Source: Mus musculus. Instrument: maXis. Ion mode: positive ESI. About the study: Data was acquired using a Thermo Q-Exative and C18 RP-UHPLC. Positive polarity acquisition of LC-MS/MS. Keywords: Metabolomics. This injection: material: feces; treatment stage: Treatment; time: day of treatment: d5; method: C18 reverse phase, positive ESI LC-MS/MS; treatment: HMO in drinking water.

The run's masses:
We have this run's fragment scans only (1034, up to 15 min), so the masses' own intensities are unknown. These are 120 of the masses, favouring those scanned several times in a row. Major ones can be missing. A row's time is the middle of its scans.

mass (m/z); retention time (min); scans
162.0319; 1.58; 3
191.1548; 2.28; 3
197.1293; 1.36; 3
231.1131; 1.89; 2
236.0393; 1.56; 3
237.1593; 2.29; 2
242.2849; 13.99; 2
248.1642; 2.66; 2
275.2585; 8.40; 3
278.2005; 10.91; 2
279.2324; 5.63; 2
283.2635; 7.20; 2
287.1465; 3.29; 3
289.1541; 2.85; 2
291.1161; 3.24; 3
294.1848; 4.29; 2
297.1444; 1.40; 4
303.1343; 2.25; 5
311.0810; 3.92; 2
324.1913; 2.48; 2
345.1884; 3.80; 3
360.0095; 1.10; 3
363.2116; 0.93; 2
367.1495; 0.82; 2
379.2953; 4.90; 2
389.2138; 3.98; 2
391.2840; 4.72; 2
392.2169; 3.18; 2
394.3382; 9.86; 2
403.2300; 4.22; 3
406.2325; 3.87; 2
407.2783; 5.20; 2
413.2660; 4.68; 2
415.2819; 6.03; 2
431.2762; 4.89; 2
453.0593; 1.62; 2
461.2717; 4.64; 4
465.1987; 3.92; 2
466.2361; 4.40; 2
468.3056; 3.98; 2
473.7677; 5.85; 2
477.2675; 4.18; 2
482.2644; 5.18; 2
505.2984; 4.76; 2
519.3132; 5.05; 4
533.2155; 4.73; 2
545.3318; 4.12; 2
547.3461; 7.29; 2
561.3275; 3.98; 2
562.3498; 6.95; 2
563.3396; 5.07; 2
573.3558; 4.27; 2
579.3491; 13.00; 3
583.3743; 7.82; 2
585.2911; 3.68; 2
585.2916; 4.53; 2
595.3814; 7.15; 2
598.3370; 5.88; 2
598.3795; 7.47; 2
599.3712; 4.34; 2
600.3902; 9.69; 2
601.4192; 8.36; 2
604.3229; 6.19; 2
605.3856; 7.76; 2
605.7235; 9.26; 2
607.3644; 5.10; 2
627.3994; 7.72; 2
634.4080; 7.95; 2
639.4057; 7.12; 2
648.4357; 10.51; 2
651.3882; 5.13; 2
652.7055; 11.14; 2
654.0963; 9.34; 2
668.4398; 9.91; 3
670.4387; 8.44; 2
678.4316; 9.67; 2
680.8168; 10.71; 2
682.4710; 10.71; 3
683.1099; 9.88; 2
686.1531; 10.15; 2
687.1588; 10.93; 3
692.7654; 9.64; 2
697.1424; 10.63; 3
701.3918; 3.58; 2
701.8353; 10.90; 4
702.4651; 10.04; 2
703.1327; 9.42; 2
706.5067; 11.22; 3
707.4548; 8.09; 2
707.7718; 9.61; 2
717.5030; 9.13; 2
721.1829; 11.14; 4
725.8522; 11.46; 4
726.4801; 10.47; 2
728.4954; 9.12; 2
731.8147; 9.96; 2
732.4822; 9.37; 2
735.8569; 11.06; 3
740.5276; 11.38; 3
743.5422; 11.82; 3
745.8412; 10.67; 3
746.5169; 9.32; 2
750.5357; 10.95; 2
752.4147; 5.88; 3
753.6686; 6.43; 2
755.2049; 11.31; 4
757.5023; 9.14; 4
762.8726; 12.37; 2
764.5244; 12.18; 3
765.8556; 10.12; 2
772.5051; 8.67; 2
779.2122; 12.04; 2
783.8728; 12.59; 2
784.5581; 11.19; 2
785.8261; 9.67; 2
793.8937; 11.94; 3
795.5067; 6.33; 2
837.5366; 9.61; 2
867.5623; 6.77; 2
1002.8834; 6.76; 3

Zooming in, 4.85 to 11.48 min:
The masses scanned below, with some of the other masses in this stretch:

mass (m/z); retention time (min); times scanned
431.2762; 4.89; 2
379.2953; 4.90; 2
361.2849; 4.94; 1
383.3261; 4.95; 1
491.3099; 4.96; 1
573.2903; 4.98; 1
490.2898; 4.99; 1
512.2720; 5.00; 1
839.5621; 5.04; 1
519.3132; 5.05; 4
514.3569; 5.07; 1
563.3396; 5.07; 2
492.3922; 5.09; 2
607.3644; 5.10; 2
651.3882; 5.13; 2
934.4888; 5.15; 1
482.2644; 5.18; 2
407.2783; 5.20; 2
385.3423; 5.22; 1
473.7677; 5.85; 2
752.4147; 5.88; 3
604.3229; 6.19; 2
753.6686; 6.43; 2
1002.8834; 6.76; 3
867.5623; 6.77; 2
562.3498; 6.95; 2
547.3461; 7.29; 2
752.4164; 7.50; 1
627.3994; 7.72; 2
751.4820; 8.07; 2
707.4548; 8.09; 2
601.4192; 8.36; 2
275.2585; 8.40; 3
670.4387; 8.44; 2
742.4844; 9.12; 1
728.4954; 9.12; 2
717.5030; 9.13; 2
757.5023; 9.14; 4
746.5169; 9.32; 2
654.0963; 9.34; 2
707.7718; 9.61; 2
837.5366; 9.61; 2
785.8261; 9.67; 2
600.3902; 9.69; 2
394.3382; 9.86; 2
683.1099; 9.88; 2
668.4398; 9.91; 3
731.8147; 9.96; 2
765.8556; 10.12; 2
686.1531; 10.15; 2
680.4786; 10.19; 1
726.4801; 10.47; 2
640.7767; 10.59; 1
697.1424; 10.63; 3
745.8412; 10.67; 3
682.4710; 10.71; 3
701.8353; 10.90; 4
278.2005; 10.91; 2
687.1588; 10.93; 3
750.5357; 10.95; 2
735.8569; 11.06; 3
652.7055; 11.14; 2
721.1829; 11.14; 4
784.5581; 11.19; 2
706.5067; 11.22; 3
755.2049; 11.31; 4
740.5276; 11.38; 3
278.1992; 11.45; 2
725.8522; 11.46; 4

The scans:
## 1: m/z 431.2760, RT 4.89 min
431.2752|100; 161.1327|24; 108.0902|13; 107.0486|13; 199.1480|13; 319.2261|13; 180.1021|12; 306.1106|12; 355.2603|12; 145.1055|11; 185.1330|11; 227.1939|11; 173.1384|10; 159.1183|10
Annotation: Tentative composition C24H40NaO5+.

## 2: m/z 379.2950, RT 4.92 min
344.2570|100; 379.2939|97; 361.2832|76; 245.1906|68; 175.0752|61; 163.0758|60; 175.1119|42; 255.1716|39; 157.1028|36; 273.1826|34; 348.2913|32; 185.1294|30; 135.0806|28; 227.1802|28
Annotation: Tentative composition C22H39N2O3+. Estimated probability 0.54.
Fragment ions: 379.2939 C22H39N2O3+ precursor; 255.1716 C13H23N2O3+; 245.1906 C17H25O+; 185.1294 C9H17N2O2+; 175.1119 C12H15O+; 175.0752 C11H11O2+; 163.0758 C10H11O2+; 135.0806 C9H11O+

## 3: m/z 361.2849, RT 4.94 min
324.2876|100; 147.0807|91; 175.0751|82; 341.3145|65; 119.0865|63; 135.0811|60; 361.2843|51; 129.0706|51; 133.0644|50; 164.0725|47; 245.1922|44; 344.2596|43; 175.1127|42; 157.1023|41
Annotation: Composition C22H37N2O2+; not identified further. This scan alone may not settle the call. Estimated probability 0.91.
Fragment ions: 361.2843 C22H37N2O2+ precursor; 344.2596 C22H34NO2+ (loss of NH3); 245.1922 C17H25O+; 175.1127 C12H15O+; 175.0751 C11H11O2+; 157.1023 C12H13+; 147.0807 C10H11O+; 135.0811 C9H11O+; 133.0644 C9H9O+; 129.0706 C10H9+; 119.0865 C9H11+

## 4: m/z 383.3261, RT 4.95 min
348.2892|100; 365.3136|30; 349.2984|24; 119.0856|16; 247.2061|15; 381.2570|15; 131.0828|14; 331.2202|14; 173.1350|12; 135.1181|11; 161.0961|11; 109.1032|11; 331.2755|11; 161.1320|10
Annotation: C22H43N2O3+; most likely C22H42N2O3 as [M+H]+. No structure assigned. This scan alone may not settle the call. Estimated probability 0.79.
Fragment ions: 349.2984 C22H39NO2+•; 348.2892 C22H38NO2+ (loss of H2O + NH3); 331.2755 C21H35N2O+; 161.1320 C12H17+; 161.0961 C11H13O+; 135.1181 C10H15+; 131.0828 C5H11N2O2+; 119.0856 C9H11+

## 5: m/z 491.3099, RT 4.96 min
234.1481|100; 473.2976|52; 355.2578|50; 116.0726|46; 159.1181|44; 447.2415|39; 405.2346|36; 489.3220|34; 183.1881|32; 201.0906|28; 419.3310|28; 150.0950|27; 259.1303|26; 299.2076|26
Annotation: Tentative composition C27H43N2O6+. This scan alone may not settle the call.

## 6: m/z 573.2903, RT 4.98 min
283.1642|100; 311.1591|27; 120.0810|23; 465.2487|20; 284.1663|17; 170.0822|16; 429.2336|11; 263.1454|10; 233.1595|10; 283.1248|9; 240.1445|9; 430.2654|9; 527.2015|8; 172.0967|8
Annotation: By mass alone: 170.0822 C8H12NO3+, 120.0810 C8H10N+. No formula scored well. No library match.

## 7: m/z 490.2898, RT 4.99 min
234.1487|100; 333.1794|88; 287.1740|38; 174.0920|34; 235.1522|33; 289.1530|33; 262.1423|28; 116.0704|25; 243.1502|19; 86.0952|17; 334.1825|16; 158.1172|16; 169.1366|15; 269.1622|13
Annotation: Tentative composition C26H40N3O6+. Estimated probability 0.77.
Fragment ions: 269.1622 C14H23NO4+•; 243.1502 C15H19N2O+; 234.1487 C14H20NO2+; 174.0920 C11H12NO+; 158.1172 C8H16NO2+; 116.0704 C5H10NO2+

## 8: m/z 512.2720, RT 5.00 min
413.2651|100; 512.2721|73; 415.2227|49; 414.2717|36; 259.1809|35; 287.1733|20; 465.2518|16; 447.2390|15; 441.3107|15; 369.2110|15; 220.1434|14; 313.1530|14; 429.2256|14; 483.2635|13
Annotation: Tentative composition C26H39N3NaO6+. Another ion of the same compound would help confirm this. Estimated probability 0.63.
Fragment ions: 512.2721 C26H39N3NaO6+ precursor; 414.2717 C22H37N3NaO3+ (loss of C4H2O3); 313.1530 C16H22N2NaO3+; 287.1733 C15H24N2NaO2+; 259.1809 C16H23N2O+; 220.1434 C10H19N3NaO+

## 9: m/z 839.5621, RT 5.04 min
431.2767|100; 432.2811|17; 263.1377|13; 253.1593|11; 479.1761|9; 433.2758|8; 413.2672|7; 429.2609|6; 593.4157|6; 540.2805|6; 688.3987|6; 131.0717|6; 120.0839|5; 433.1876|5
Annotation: Tentative composition C48H80NaO10+. Estimated probability 0.88.
Fragment ions: 593.4157 C36H58NaO5+; 433.1876 C23H29O8+; 253.1593 C18H21O+; 131.0717 C6H11O3+

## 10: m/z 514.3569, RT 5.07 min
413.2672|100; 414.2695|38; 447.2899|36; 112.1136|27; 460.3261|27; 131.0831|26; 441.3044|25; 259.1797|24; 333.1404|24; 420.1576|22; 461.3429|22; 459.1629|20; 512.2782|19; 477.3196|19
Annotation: Mass differences fit 3 H2O to 460.3261. No formula scored well. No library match.

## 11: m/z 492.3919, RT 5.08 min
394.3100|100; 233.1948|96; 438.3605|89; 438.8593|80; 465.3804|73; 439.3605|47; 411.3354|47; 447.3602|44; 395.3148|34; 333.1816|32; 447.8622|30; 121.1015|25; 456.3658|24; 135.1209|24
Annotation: Mass differences fit HCN to 465.3804, 3 H2O to 438.3605. By mass alone: 121.1015 C9H13+. No formula scored well. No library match.

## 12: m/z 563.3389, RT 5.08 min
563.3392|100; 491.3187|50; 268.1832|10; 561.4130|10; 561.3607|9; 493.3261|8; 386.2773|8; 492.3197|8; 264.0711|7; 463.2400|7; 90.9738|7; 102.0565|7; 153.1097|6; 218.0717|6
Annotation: Tentative composition C27H48N4NaO7+. This scan alone may not settle the call. Estimated probability 0.75.
Fragment ions: 563.3392 C27H48N4NaO7+ precursor; 491.3187 C24H44N4NaO5+ (loss of C3H4O2); 463.2400 C22H36N2NaO7+; 386.2773 C21H37N3NaO2+; 218.0717 C14H8N3+

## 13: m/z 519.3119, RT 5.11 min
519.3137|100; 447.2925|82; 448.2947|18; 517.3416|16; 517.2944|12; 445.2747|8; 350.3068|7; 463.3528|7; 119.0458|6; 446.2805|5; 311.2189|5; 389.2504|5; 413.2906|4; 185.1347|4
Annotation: C24H48NaO10+; most likely C24H48O10 as [M+Na]+. No structure assigned. This scan alone may not settle the call. Estimated probability 0.76.
Fragment ions: 519.3137 C24H48NaO10+ precursor; 447.2925 C21H44NaO8+ (loss of C3H4O2); 389.2504 C18H38NaO7+; 311.2189 C16H32NaO4+
Chance of each structure for C24H48O10 [M+Na]+: CC(O)COC(C)COC(C)COC(C)COC(C)COC(C)COC(C)COCCC(=O)O, p=0.16; CC(O)COC(C)COC(C)COC(C)COC(C)COC(C)COC(C)COC(C)C(=O)O (in silico), p=0.03; not listed, p=0.81

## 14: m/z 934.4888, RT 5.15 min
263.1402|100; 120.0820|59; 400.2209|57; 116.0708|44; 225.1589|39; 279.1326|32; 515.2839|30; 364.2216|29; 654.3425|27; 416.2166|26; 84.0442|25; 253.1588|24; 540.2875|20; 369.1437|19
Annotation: By mass alone: 120.0820 C8H10N+, 116.0708 C5H10NO2+, 84.0442 C4H6NO+. No formula scored well. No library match.

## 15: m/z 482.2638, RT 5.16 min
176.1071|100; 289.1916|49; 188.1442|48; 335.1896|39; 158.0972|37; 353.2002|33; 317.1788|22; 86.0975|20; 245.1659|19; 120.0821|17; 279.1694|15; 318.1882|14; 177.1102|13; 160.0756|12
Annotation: By mass alone: 158.0972 C11H12N+, 120.0821 C8H10N+, 86.0975 C5H12N+. Tentative formulas, best first: C27H36N3O5+, score 0.12. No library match.

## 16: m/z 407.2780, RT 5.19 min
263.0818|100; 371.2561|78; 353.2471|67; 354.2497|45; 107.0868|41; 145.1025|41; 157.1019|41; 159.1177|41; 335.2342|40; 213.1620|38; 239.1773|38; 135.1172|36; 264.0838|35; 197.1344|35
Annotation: Composition C24H39O5+; not identified further.

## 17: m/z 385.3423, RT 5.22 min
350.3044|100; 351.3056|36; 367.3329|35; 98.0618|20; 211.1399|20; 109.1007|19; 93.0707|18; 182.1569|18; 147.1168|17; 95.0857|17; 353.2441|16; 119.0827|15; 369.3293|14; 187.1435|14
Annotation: Tentative composition C22H45N2O3+.

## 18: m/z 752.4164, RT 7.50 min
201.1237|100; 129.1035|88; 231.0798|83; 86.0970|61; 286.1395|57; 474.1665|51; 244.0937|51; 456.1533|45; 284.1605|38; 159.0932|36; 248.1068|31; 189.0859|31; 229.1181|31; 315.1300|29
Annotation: By mass alone: 129.1035 C6H13N2O+, 86.0970 C5H12N+. No formula scored well. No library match.

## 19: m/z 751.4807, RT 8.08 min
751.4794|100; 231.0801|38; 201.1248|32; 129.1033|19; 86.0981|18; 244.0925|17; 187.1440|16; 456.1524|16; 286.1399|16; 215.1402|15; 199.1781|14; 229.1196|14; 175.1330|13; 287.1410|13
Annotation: By mass alone: 129.1033 C6H13N2O+. No formula scored well. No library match.

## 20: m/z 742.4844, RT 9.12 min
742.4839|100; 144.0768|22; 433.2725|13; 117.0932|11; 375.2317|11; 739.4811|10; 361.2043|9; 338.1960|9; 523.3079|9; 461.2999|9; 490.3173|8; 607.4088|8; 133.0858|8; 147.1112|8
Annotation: By mass alone: 144.0768 C5H10N3O2+. No formula scored well. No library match.

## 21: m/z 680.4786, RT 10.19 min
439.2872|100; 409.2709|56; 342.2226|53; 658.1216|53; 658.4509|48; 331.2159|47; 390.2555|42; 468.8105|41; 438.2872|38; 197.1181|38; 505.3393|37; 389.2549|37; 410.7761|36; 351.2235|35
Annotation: No formula scored well. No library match.

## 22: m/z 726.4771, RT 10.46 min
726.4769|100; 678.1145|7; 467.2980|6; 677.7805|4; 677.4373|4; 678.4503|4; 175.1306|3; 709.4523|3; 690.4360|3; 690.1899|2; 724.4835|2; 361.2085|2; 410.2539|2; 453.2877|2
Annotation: Mass differences fit NH3 to 709.4523. No formula scored well. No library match.

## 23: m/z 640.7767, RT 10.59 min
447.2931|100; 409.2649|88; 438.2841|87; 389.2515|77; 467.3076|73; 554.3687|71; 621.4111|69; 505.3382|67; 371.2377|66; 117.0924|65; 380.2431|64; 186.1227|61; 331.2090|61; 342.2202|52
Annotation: By mass alone: 117.0924 C6H13O2+. No formula scored well. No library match.

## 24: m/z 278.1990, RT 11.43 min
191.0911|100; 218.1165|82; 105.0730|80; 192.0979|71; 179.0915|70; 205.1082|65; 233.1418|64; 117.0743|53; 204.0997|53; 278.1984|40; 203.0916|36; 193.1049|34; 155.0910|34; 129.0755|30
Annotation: Mass differences fit C2H7N to 233.1418. No formula scored well. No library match.

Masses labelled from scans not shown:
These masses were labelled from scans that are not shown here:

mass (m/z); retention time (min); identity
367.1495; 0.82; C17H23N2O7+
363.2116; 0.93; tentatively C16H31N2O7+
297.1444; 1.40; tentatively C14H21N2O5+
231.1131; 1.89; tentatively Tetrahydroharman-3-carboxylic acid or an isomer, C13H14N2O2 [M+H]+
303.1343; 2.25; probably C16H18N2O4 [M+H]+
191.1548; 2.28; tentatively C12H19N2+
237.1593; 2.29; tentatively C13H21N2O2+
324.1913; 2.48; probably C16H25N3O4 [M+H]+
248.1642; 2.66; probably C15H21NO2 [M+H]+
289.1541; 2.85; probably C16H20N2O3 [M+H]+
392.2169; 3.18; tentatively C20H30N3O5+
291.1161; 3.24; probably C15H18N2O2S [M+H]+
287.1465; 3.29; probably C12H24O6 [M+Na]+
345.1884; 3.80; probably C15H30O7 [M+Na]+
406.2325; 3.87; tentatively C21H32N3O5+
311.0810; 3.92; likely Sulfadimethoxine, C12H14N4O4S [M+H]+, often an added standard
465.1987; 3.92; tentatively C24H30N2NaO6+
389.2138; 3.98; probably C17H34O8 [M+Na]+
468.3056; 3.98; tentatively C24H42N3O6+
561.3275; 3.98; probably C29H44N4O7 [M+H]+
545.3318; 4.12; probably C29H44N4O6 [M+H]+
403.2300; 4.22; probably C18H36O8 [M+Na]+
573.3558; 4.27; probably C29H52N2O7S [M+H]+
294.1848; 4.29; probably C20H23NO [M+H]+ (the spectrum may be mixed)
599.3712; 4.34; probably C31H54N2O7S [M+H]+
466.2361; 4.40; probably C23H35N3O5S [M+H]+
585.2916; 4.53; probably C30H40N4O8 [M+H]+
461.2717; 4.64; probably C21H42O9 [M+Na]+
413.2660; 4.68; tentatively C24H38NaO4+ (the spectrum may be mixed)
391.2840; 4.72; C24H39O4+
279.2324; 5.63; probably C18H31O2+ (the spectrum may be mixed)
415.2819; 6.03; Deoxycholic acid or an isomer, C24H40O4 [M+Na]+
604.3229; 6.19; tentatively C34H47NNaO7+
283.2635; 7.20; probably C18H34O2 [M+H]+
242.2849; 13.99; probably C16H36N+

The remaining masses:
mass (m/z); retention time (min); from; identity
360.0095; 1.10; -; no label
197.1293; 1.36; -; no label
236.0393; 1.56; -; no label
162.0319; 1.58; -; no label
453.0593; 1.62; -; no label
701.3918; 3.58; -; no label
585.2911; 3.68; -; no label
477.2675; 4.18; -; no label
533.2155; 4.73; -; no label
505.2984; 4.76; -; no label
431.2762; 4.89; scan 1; tentatively C24H40NaO5+
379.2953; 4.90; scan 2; tentatively C22H39N2O3+
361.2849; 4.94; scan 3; probably C22H37N2O2+
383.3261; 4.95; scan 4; probably C22H42N2O3 [M+H]+
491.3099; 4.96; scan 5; tentatively C27H43N2O6+
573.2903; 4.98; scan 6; no label
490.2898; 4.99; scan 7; tentatively C26H40N3O6+
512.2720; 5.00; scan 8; tentatively C26H39N3NaO6+
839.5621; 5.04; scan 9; tentatively C48H80NaO10+
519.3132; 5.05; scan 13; probably C24H48O10 [M+Na]+
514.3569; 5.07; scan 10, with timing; probably [M+NH4]+ of the molecule that gives 519.3132 (C24H48O10)
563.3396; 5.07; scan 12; tentatively C27H48N4NaO7+
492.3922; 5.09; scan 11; no label
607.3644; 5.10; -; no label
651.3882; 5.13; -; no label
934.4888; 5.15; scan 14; no label
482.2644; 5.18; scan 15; no label
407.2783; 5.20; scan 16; probably C24H39O5+
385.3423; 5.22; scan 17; tentatively C22H45N2O3+
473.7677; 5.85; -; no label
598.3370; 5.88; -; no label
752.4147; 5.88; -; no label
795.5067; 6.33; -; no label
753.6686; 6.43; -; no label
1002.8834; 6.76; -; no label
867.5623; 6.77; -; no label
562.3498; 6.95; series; probably a PEG-type polymer or detergent, in a series 44.026 Da apart in neutral mass
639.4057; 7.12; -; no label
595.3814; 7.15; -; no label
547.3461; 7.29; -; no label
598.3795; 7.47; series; probably a PEG-type polymer or detergent, in a series 44.026 Da apart in neutral mass
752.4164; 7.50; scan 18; no label
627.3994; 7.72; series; probably a PEG-type polymer or detergent, in a series 44.026 Da apart in neutral mass
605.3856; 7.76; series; probably a PEG-type polymer or detergent, in a series 44.026 Da apart in neutral mass
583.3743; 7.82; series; probably a PEG-type polymer or detergent, in a series 44.026 Da apart in neutral mass
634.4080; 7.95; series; probably a PEG-type polymer or detergent, in a series 44.026 Da apart in neutral mass
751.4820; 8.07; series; probably a PEG-type polymer or detergent, in a series 44.026 Da apart in neutral mass
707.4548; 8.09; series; probably a PEG-type polymer or detergent, in a series 44.026 Da apart in neutral mass
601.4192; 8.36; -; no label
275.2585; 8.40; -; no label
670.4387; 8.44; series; probably a PEG-type polymer or detergent, in a series 44.026 Da apart in neutral mass
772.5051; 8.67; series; probably a PEG-type polymer or detergent, in a series 44.026 Da apart in neutral mass
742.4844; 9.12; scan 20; no label
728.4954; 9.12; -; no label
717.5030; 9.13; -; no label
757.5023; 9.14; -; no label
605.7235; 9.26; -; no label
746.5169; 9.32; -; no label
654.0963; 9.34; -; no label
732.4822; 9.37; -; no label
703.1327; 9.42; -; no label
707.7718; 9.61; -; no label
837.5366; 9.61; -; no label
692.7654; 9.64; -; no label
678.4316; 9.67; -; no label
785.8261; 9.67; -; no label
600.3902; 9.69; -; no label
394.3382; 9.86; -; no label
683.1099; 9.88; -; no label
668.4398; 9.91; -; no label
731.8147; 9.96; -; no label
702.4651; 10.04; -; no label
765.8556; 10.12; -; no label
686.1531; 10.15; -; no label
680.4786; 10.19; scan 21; no label
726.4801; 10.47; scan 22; no label
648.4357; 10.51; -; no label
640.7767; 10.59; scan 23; no label
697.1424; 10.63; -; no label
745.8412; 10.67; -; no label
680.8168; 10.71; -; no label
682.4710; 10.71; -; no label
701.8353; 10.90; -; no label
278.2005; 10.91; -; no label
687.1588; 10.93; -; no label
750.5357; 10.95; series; probably a PEG-type polymer or detergent, in a series 44.026 Da apart in neutral mass
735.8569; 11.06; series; probably a PEG-type polymer or detergent, in a series 44.026 Da apart in neutral mass
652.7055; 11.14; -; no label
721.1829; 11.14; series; probably a PEG-type polymer or detergent, in a series 44.026 Da apart in neutral mass
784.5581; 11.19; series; probably a PEG-type polymer or detergent, in a series 44.026 Da apart in neutral mass
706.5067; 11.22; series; probably a PEG-type polymer or detergent, in a series 44.026 Da apart in neutral mass
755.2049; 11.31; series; probably a PEG-type polymer or detergent, in a series 44.026 Da apart in neutral mass
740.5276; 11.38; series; probably a PEG-type polymer or detergent, in a series 44.026 Da apart in neutral mass
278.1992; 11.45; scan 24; no label
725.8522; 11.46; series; probably a PEG-type polymer or detergent, in a series 44.026 Da apart in neutral mass
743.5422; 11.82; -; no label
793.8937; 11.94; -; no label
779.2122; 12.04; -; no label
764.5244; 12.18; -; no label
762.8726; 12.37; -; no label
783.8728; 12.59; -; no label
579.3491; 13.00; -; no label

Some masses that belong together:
- At 5.05 min, 2 masses probably come from one molecule, C24H48O10: 519.3132 [M+Na]+ and 514.3569 [M+NH4]+.